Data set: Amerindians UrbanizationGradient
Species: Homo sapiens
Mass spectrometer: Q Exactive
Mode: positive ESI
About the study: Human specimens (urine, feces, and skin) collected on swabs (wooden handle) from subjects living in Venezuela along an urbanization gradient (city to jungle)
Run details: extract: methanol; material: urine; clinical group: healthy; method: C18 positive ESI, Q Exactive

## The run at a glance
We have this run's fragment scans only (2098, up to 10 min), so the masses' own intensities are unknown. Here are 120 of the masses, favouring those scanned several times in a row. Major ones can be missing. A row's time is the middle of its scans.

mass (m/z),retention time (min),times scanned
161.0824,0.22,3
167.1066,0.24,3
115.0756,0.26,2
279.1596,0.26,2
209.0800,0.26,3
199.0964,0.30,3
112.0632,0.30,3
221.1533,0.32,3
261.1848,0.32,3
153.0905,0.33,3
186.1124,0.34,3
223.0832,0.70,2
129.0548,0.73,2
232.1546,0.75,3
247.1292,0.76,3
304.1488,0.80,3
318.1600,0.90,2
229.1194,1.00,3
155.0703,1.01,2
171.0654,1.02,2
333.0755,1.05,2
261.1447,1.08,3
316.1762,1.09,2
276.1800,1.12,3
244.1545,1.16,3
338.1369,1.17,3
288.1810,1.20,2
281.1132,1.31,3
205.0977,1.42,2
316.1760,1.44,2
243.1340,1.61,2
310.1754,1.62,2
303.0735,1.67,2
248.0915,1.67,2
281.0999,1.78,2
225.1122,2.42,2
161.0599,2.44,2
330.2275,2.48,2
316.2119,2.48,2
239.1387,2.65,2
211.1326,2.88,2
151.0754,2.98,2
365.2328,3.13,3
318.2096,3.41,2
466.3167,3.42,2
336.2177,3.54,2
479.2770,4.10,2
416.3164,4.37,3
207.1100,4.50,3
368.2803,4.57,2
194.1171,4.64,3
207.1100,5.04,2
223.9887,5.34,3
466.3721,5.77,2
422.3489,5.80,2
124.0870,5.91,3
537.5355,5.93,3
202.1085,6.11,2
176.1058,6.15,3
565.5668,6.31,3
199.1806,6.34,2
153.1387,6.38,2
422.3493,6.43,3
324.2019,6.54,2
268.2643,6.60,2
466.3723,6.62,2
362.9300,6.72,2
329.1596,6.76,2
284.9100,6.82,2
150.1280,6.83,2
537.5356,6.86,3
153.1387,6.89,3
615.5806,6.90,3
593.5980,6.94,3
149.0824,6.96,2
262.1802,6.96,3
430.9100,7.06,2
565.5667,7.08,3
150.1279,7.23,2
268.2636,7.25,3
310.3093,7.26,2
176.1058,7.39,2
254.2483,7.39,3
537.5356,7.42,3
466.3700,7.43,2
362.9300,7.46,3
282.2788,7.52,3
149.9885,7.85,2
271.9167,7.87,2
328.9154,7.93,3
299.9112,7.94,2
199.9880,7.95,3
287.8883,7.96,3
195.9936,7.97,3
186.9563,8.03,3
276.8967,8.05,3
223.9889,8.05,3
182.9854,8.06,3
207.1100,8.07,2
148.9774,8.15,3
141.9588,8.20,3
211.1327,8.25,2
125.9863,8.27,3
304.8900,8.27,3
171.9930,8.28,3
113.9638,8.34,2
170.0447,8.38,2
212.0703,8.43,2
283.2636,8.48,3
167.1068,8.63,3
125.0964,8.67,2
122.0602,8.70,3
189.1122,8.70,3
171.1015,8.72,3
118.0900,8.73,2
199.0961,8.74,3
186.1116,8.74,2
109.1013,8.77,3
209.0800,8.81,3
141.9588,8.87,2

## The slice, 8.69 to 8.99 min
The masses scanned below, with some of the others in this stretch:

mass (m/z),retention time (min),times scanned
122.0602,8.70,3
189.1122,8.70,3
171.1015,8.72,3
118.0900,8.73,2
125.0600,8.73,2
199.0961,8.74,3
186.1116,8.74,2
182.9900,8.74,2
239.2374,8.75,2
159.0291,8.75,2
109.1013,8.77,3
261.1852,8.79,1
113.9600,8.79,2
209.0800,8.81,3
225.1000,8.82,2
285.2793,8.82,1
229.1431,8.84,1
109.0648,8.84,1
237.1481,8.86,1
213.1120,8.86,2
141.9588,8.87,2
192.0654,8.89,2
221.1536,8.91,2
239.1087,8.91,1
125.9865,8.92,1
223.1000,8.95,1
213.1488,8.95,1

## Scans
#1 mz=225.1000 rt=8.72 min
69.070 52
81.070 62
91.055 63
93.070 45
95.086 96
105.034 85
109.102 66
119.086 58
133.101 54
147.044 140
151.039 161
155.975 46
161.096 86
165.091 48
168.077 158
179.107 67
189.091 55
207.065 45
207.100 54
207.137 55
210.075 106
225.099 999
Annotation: Best ion formula, uncertain: C7H18N2O4P+. This ion alone may not settle the call.
Peak assignments:
- 225.099 = precursor
- 105.034 = C7H5O+
- 95.086 = C7H11+
- 93.070 = C7H9+
- 91.055 = C7H7+
- 81.070 = C6H9+
- 69.070 = C5H9+ (C2H9N2O4P lost)

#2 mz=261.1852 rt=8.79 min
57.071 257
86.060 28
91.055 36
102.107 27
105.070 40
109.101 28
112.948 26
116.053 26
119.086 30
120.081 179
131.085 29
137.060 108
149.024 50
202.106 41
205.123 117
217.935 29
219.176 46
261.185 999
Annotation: Neutral losses: C4H8 to 205.123. Low-mass fragments fit 119.086 C9H11+, 109.101 C8H13+, 105.070 C8H9+, 91.055 C7H7+, 57.071 C4H9+.

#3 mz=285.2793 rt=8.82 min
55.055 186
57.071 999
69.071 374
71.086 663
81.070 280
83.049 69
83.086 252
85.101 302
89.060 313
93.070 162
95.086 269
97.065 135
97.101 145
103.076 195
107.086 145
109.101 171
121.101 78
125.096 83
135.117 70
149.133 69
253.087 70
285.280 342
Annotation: [M+H]+ of C18H36O2; probably stearic acid, CCCCCCCCCCCCCCCCCC(=O)O or a near isomer. Likely class: Fatty Acyls.
Structure candidates for C18H36O2 [M+H]+, most likely first:
- stearic acid, CCCCCCCCCCCCCCCCCC(=O)O: 25%
- ethyl hexadecanoate, CCCCCCCCCCCCCCCC(=O)OCC: 6%
- none of these: 69%
Peak assignments:
- 285.280 = precursor
- 149.133 = C11H17+
- 135.117 = C10H15+
- 125.096 = C8H13O+
- 121.101 = C9H13+
- 109.101 = C8H13+
- 107.086 = C8H11+
- 103.076 = C5H11O2+ (C13H26 lost)
- 97.101 = C7H13+ (C11H24O2 lost)
- 97.065 = C6H9O+
- 95.086 = C7H11+
- 93.070 = C7H9+
- 85.101 = C6H13+
- 83.086 = C6H11+
- 83.049 = C5H7O+
- 81.070 = C6H9+
- 71.086 = C5H11+
- 69.071 = C5H9+
- 57.071 = C4H9+
- 55.055 = C4H7+

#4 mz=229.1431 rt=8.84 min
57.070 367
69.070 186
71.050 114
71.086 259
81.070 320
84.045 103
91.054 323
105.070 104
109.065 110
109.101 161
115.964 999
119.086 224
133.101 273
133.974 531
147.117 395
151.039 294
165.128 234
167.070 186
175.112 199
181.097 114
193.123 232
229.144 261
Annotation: C12H21O4+; most likely C12H20O4 as [M+H]+. No structure assigned.
Peak assignments:
- 229.144 = precursor
- 193.123 = C12H17O2+ (2 H2O lost)
- 175.112 = C12H15O+ (3 H2O lost)
- 167.070 = C9H11O3+
- 165.128 = C11H17O+ (CH2O2 + H2O lost)
- 147.117 = C11H15+
- 133.101 = C10H13+
- 119.086 = C9H11+
- 109.101 = C8H13+ (C4H8O4 lost)
- 109.065 = C7H9O+ (C5H12O3 lost)
- 105.070 = C8H9+
- 91.054 = C7H7+
- 81.070 = C6H9+ (C6H12O4 lost)
- 71.086 = C5H11+ (C7H10O4 lost)
- 71.050 = C4H7O+ (C8H14O3 lost)
- 69.070 = C5H9+ (C7H12O4 lost)
- 57.070 = C4H9+ (C8H12O4 lost)

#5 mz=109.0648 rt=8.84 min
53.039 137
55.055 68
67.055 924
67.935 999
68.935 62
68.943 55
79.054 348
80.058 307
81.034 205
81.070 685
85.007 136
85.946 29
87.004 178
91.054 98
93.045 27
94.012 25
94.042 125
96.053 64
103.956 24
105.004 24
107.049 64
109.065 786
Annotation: C7H9O+; most likely C7H8O as [M+H]+. No structure assigned.
Peak assignments:
- 109.065 = precursor
- 94.042 = C6H6O+•
- 91.054 = C7H7+ (H2O lost)
- 81.070 = C6H9+ (CO lost)
- 81.034 = C5H5O+ (C2H4 lost)
- 79.054 = C6H7+ (CH2O lost)
- 67.055 = C5H7+ (C2H2O lost)
- 55.055 = C4H7+ (C3H2O lost)
- 53.039 = C4H5+ (C3H4O lost)

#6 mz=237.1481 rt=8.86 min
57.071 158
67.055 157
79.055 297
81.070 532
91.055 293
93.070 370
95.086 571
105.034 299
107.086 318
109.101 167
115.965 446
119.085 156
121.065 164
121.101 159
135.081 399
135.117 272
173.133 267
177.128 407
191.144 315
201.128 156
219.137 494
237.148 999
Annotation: Neutral losses: H2O to 219.137, CH2O2 to 191.144, C2H4O2 to 177.128, CH2O2 + H2O to 173.133. Low-mass fragments fit 173.133 C13H17+, 135.117 C10H15+, 121.101 C9H13+, 119.085 C9H11+, 109.101 C8H13+, 107.086 C8H11+, 95.086 C7H11+, 93.070 C7H9+, 91.055 C7H7+, 81.070 C6H9+, 79.055 C6H7+, 67.055 C5H7+, 57.071 C4H9+. Often a marker: 91.055 (benzyl or tropylium); isomers are possible.

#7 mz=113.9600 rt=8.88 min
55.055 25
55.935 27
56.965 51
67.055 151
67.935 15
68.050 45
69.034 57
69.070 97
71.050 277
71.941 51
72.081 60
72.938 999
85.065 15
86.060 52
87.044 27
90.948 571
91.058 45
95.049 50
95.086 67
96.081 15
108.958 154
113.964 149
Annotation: Reads as inorganic or metal-containing ion. This scan alone may not settle the call.

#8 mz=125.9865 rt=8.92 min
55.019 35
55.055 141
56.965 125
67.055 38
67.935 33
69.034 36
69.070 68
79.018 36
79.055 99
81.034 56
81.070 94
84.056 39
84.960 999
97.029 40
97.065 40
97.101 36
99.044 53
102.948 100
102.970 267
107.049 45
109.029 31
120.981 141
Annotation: Reads as inorganic or metal-containing ion. This scan alone may not settle the call.

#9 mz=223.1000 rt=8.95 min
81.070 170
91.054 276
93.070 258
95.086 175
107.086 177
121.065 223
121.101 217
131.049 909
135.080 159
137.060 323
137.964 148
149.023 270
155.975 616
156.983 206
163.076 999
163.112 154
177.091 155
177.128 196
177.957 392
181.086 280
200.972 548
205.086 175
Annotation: Low-mass fragments fit 121.101 C9H13+, 107.086 C8H11+, 95.086 C7H11+, 93.070 C7H9+, 91.054 C7H7+, 81.070 C6H9+. Often a marker: 91.054 (benzyl or tropylium); isomers are possible.

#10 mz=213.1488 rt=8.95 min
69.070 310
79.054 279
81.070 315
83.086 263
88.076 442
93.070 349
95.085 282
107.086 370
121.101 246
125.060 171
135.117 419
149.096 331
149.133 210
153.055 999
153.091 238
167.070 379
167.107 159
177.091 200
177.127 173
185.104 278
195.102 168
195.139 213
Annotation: Composition C12H21O3+; not identified further. This scan alone may not settle the call.
Peak assignments:
- 195.139 = C12H19O2+ (H2O lost)
- 177.127 = C12H17O+ (2 H2O lost)
- 167.107 = C10H15O2+ (C2H6O lost)
- 153.091 = C9H13O2+ (C3H8O lost)
- 149.133 = C11H17+ (CH2O2 + H2O lost)
- 149.096 = C10H13O+
- 135.117 = C10H15+ (C2H6O3 lost)
- 125.060 = C7H9O2+ (C5H12O lost)
- 121.101 = C9H13+ (C3H8O3 lost)
- 107.086 = C8H11+ (C4H10O3 lost)
- 95.085 = C7H11+ (C5H10O3 lost)
- 93.070 = C7H9+ (C5H12O3 lost)
- 83.086 = C6H11+ (C6H10O3 lost)
- 81.070 = C6H9+ (C6H12O3 lost)
- 79.054 = C6H7+ (C6H14O3 lost)
- 69.070 = C5H9+ (C7H12O3 lost)

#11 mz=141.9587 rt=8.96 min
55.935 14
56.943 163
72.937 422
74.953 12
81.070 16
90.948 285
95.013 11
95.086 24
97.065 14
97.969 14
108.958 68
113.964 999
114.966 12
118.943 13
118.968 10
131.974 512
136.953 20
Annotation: Reads as inorganic or metal-containing ion.

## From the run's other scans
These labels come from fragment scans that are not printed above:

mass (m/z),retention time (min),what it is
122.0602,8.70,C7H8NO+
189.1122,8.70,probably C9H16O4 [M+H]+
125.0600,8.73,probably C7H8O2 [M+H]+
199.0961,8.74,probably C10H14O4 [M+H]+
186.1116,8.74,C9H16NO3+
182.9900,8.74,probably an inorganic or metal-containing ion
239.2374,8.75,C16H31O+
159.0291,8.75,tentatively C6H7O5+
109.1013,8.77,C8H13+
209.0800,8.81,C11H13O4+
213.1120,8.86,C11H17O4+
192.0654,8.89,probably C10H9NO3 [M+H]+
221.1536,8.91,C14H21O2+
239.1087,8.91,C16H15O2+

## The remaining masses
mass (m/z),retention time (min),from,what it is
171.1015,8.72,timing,probably [M+H-H2O]+ of the molecule that gives 189.1122 (C9H16O4)
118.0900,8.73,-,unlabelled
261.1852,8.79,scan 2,unlabelled
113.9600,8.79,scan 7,probably an inorganic or metal-containing ion
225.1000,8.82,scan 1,tentatively C7H18N2O4P+
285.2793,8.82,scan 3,"likely stearic acid or an isomer, C18H36O2 [M+H]+"
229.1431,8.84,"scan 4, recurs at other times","probably C12H20O4 [M+H]+ (perhaps background, or a peak's tail)"
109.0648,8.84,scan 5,probably C7H8O [M+H]+
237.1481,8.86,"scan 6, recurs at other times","unlabelled (perhaps background, or a peak's tail)"
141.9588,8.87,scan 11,probably an inorganic or metal-containing ion
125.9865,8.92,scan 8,probably an inorganic or metal-containing ion
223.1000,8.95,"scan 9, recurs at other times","unlabelled (perhaps background, or a peak's tail)"
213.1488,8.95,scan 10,probably C12H21O3+

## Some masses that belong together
- At 8.70 min, 2 masses probably come from one molecule, C9H16O4: 189.1122 [M+H]+ and 171.1015 [M+H-H2O]+.